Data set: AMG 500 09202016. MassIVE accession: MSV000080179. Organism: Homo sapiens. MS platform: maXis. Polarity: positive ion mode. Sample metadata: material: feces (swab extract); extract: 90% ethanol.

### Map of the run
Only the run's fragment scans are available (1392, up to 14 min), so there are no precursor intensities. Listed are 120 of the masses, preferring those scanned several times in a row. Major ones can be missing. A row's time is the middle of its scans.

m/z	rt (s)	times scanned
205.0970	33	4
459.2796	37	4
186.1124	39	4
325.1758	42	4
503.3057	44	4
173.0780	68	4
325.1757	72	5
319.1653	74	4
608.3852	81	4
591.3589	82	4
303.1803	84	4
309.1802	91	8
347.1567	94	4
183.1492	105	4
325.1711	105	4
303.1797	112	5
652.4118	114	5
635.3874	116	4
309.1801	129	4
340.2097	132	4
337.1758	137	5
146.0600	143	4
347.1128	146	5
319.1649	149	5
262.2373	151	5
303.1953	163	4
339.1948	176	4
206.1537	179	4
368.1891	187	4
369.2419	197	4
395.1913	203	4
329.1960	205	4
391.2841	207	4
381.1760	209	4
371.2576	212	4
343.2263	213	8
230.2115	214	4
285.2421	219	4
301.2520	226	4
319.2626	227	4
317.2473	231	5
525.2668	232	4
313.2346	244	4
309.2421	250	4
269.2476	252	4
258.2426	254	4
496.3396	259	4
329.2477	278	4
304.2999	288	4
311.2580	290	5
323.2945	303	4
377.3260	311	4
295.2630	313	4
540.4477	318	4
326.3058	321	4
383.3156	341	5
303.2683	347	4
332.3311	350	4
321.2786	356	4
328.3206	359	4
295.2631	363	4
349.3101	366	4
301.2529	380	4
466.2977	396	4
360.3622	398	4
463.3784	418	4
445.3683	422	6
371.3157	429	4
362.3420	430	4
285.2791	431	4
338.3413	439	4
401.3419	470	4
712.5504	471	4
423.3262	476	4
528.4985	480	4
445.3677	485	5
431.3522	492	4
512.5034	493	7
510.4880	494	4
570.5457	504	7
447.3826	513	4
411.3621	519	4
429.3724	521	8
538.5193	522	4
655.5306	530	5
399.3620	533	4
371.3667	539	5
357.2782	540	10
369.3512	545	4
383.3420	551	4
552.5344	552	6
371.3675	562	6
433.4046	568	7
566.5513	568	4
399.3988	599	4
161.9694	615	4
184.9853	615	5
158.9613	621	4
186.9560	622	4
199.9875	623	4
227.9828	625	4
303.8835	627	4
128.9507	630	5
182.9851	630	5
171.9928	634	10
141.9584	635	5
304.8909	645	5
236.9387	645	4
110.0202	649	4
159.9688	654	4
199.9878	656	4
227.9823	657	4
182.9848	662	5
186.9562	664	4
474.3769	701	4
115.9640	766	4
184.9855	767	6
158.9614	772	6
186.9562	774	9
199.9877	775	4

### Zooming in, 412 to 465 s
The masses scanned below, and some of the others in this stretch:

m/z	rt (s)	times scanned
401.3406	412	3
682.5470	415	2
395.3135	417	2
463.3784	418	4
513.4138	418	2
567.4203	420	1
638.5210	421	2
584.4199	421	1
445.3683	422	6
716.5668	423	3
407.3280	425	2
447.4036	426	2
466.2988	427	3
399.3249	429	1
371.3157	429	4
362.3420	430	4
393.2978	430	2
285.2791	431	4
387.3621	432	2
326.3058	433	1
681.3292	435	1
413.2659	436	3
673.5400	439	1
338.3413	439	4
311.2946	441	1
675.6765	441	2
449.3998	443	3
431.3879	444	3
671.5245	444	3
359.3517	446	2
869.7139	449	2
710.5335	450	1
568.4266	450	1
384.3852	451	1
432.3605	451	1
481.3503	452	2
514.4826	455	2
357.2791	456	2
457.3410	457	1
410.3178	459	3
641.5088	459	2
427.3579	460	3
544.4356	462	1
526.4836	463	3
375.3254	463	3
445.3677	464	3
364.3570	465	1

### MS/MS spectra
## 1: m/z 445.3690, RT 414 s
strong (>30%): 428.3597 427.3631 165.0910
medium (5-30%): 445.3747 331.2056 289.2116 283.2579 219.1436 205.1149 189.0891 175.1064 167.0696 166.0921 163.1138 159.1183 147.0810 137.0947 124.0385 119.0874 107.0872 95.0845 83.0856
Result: Best ion formula, uncertain: C29H49O3+. A better scan would help confirm this.

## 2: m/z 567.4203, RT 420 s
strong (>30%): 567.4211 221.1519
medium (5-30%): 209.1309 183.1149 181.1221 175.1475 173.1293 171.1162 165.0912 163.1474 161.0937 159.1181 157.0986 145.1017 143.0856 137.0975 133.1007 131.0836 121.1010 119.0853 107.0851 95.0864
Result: By mass alone: 171.1162 C13H15+, 165.0912 C10H13O2+, 163.1474 C12H19+, 145.1017 C11H13+, 143.0856 C11H11+, 133.1007 C10H13+, 121.1010 C9H13+, 119.0853 C9H11+, 107.0851 C8H11+.

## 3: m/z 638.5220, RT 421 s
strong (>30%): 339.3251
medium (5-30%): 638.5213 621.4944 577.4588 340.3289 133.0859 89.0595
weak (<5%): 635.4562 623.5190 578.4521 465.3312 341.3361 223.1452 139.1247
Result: C34H72NO9+; most likely C34H68O9 as [M+NH4]+. No structure assigned.
Peak formulas, by exact mass:
  638.5213 = precursor
  621.4944 = C34H69O9+ (NH3 lost)
  339.3251 = C22H43O2+
Chance of each structure for C34H68O9 [M+NH4]+:
  CCCCCCCCCCCCCCCCCCCC(=O)OCCOCCOCCOCCOCCOCCOCCO (in silico), p=0.18
  CCCCCCCCC=CCCCCCCCCOCCOCCOCCOCCOCCOCCOCCOCCO, p=0.07
  not listed, p=0.75

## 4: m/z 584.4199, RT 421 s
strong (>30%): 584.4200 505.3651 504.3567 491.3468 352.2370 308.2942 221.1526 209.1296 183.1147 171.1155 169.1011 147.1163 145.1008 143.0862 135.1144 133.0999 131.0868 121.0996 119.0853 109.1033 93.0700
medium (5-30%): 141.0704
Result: By mass alone: 169.1011 C13H13+, 147.1163 C11H15+, 145.1008 C11H13+, 119.0853 C9H11+, 93.0700 C7H9+.

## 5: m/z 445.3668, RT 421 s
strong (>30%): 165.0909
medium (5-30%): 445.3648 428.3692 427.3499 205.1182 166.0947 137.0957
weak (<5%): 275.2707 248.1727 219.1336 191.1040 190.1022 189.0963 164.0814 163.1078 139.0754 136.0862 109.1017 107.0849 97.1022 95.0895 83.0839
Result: Ion formula C29H49O3+; adduct and structure open. A better scan would help confirm this.
Peak formulas, by exact mass:
  445.3648 = precursor
  165.0909 = C10H13O2+
  139.0754 = C8H11O2+
  137.0957 = C9H13O+
  109.1017 = C8H13+

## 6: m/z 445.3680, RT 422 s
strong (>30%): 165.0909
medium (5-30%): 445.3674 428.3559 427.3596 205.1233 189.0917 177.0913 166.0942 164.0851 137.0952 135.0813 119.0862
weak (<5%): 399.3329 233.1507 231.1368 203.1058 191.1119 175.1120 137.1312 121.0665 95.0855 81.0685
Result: Ion formula C29H49O3+; adduct and structure open. A better scan would help confirm this.
Peak formulas, by exact mass:
  445.3674 = precursor
  203.1058 = C13H15O2+
  189.0917 = C12H13O2+
  177.0913 = C11H13O2+
  165.0909 = C10H13O2+
  137.0952 = C9H13O+
  119.0862 = C9H11+

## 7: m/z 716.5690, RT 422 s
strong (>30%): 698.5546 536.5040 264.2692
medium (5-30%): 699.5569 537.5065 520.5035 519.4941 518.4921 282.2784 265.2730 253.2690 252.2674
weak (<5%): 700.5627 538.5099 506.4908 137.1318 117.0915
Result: C40H78NO9+; most likely C40H77NO9 as [M+H]+. No structure assigned. Likely class: Sphingolipids.
Peak formulas, by exact mass:
  698.5546 = C40H76NO8+ (H2O lost)
  536.5040 = C34H66NO3+ (C6H12O6 lost)
  518.4921 = C34H64NO2+ (C6H14O7 lost)
  282.2784 = C18H36NO+
  264.2692 = C18H34N+
  252.2674 = C17H34N+

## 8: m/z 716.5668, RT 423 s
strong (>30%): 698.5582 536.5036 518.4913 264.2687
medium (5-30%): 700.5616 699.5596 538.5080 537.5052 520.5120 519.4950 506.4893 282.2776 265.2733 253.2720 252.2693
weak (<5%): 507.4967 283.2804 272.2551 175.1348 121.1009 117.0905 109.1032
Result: C40H78NO9+; most likely C40H77NO9 as [M+H]+. No structure assigned. Likely class: Sphingolipids.
Peak formulas, by exact mass:
  698.5582 = C40H76NO8+ (H2O lost)
  536.5036 = C34H66NO3+ (C6H12O6 lost)
  518.4913 = C34H64NO2+ (C6H14O7 lost)
  282.2776 = C18H36NO+
  264.2687 = C18H34N+

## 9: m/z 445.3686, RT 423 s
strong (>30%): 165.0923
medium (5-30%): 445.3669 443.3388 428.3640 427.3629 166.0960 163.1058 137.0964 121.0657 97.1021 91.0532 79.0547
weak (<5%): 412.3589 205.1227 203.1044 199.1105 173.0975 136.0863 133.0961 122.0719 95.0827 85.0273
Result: Ion formula C29H49O3+; adduct and structure open. A better scan would help confirm this.

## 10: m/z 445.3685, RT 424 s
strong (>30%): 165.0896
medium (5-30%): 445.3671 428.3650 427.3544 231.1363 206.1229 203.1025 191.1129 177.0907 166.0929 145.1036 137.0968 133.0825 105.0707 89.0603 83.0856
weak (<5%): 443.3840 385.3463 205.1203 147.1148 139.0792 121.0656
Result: Best ion formula, uncertain: C29H49O3+.

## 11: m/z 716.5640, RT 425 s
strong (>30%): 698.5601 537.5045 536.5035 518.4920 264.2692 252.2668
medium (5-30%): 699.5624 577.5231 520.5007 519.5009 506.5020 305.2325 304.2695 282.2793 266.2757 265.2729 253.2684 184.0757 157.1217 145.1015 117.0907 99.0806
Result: Likely the lipid HexCer 34:1;O3 (C40H77NO9, [M+H]+).
Peak formulas, by exact mass:
  536.5035 = C34H66NO3+ (C6H12O6 lost)
  518.4920 = C34H64NO2+ (C6H14O7 lost)
  305.2325 = C16H33O5+
  282.2793 = C18H36NO+
  264.2692 = C18H34N+
  184.0757 = C12H10NO+
  157.1217 = C9H17O2+
  145.1015 = C11H13+
  117.0907 = C6H13O2+
  99.0806 = C6H11O+

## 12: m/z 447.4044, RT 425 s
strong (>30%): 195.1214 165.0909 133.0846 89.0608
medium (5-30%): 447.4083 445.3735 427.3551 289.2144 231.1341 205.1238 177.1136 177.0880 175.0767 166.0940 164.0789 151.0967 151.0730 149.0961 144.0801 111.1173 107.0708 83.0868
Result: Ion formula C26H55O5+; adduct and structure open. A better scan would help confirm this.

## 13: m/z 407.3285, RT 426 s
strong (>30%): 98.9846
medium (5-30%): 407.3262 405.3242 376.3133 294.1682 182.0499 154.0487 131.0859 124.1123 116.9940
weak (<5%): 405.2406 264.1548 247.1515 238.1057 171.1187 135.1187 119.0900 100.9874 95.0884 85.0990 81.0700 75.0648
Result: Best ion formula, uncertain: C22H48O4P+. Likely class: Organic phosphoric acids and derivatives.
Peak formulas, by exact mass:
  407.3262 = precursor
  131.0859 = C10H11+
  98.9846 = H4O4P+

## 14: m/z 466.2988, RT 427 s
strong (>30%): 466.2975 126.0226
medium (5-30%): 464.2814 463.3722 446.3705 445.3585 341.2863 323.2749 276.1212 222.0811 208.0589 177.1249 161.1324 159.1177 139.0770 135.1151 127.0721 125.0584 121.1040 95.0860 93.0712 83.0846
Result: Ion formula C26H44NO4S+; adduct and structure open.

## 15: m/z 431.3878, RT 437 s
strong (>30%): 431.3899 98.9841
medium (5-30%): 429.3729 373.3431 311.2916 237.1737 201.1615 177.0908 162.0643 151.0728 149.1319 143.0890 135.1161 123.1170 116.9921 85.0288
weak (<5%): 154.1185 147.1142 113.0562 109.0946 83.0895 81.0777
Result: Best ion formula, uncertain: C29H51O2+.

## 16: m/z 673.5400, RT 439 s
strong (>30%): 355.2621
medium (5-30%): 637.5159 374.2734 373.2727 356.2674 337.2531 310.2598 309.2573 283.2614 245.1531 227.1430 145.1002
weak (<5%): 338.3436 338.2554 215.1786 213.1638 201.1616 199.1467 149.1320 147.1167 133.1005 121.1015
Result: C42H73O6+; most likely C42H72O6 as [M+H]+. No structure assigned. Likely class: Steroids and steroid derivatives.
Peak formulas, by exact mass:
  637.5159 = C42H69O4+ (2 H2O lost)
  373.2727 = C24H37O3+
  355.2621 = C24H35O2+
  337.2531 = C24H33O+
  309.2573 = C23H33+
  245.1531 = C16H21O2+
  227.1430 = C16H19O+
  215.1786 = C16H23+
  149.1320 = C11H17+
  147.1167 = C11H15+
  145.1002 = C11H13+
  121.1015 = C9H13+
Chance of each structure for C42H72O6 [M+H]+:
  CCCCCCC(O)CCCCCCCCCCC(=O)OC1CCC2(C)C(CCC3C2CC(=O)C2(C)C(C(C)CCC(=O)O)CCC32)C1 (in silico), p=0.09
  CCCCCCCCC=CCCCCCCCC(=O)OC1CCC2(C)C(C1)CC(O)C1C2CC(O)C2(C)C(C(C)CCC(=O)O)CCC12, p=0.07
  not listed, p=0.84

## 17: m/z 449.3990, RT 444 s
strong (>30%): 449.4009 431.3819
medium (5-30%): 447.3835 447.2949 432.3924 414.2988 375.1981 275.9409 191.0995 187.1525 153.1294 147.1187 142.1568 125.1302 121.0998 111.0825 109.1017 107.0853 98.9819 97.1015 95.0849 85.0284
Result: Best ion formula, uncertain: C29H53O3+.

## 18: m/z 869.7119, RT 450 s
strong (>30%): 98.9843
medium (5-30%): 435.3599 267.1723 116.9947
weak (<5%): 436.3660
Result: Tentatively Tris(2-ethylhexyl)phosphate, CCCCC(CC)COP(=O)(OCC(CC)CCCC)OCC(CC)CCCC (C24H51O4P, [2M+H]+). Likely class: Organic phosphoric acids and derivatives. Another ion of the same compound would help confirm this.
Peak formulas, by exact mass:
  267.1723 = C12H28O4P+
  98.9843 = H4O4P+

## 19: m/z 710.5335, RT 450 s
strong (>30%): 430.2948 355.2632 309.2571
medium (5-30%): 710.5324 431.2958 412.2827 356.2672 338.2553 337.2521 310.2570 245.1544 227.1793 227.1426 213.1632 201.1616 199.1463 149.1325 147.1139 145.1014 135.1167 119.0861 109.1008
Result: C44H72NO6+; most likely C44H71NO6 as [M+H]+. No structure assigned. Likely class: Steroids and steroid derivatives.
Peak formulas, by exact mass:
  710.5324 = precursor
  430.2948 = C26H40NO4+
  412.2827 = C26H38NO3+
  355.2632 = C24H35O2+
  337.2521 = C24H33O+
  309.2571 = C23H33+
  227.1793 = C17H23+
  227.1426 = C16H19O+
  213.1632 = C16H21+
  149.1325 = C11H17+
  145.1014 = C11H13+
  135.1167 = C10H15+
  119.0861 = C9H11+
  109.1008 = C8H13+
Chance of each structure for C44H71NO6 [M+H]+:
  CCCCCC=CCC=CCCCCCCCC(=O)OC1CCC2(C)C(CCC3C2CC(=O)C2(C)C(C(C)CCC(=O)NCC(=O)O)CCC32)C1 (in silico), p=0.17
  not listed, p=0.83

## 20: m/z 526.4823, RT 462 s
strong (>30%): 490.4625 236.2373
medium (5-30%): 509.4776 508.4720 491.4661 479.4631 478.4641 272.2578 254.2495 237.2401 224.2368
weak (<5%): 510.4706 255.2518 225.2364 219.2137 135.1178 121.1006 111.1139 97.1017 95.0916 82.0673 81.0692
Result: Ion formula C32H64NO4+; adduct and structure open.
Peak formulas, by exact mass:
  508.4720 = C32H62NO3+ (H2O lost)
  490.4625 = C32H60NO2+ (2 H2O lost)
  272.2578 = C16H34NO2+
  236.2373 = C16H30N+
  224.2368 = C15H30N+

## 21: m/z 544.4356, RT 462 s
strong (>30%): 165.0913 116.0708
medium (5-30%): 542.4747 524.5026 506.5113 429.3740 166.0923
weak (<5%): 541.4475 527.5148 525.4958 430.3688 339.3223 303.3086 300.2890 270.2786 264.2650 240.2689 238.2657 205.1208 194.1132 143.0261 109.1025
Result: Tentative formulas, best first: C34H58NO4+ 0.62. Under C34H58NO4+: assigned ions: 270.2786 C17H36NO+, 165.0913 C10H13O2+, 116.0708 C5H10NO2+.

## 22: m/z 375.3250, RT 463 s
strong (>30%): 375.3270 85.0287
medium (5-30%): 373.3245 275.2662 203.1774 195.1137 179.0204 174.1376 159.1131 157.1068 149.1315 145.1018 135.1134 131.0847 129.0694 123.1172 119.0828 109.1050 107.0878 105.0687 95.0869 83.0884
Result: Best ion formula, uncertain: C25H43O2+.

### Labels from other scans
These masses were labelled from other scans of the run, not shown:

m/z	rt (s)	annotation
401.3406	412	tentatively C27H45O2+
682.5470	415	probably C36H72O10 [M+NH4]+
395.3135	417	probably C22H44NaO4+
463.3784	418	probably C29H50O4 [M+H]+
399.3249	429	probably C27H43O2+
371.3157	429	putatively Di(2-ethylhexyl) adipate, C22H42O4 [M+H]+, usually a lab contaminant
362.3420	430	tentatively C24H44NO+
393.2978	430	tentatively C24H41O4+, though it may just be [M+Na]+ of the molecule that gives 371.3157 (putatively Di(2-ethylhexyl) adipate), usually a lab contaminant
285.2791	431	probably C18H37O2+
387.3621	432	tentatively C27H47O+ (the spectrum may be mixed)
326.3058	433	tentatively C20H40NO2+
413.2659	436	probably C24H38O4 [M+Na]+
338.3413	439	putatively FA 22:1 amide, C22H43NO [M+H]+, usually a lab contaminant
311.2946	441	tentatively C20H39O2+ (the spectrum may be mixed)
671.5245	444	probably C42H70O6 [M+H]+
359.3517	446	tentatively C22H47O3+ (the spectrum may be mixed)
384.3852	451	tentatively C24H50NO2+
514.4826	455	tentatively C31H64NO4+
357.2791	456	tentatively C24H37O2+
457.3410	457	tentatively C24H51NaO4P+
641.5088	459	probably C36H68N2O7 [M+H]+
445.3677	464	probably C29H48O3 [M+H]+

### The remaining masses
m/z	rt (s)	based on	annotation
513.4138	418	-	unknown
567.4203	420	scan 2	unknown
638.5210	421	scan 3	probably C34H68O9 [M+NH4]+
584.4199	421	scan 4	unknown
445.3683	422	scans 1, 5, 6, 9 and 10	tentatively C29H49O3+
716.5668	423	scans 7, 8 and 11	likely HexCer 34:1;O3, C40H77NO9 [M+H]+
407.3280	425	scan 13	tentatively C22H48O4P+
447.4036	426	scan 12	probably C26H55O5+
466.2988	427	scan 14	probably C26H44NO4S+
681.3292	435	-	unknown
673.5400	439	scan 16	probably C42H72O6 [M+H]+
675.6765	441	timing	probably [2M+H]+ of the molecule that gives 338.3413 (putatively FA 22:1 amide), usually a lab contaminant
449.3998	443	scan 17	tentatively C29H53O3+
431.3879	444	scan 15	tentatively C29H51O2+
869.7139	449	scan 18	tentatively Tris(2-ethylhexyl)phosphate, C24H51O4P [2M+H]+, usually a lab contaminant
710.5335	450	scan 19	probably C44H71NO6 [M+H]+
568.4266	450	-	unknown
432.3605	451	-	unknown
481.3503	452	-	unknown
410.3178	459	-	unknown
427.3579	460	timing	probably [M+H-H2O]+ of the molecule that gives 445.3677 (C29H48O3)
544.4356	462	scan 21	unknown
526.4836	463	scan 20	C32H64NO4+
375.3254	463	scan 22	tentatively C25H43O2+
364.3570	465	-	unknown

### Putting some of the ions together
- At 439 s, 2 masses probably come from one molecule, putatively FA 22:1 amide (C22H43NO), usually a lab contaminant: 338.3413 [M+H]+ and 675.6765 [2M+H]+.
- At 464 s, 2 masses probably come from one molecule, C29H48O3: 445.3677 [M+H]+ and 427.3579 [M+H-H2O]+.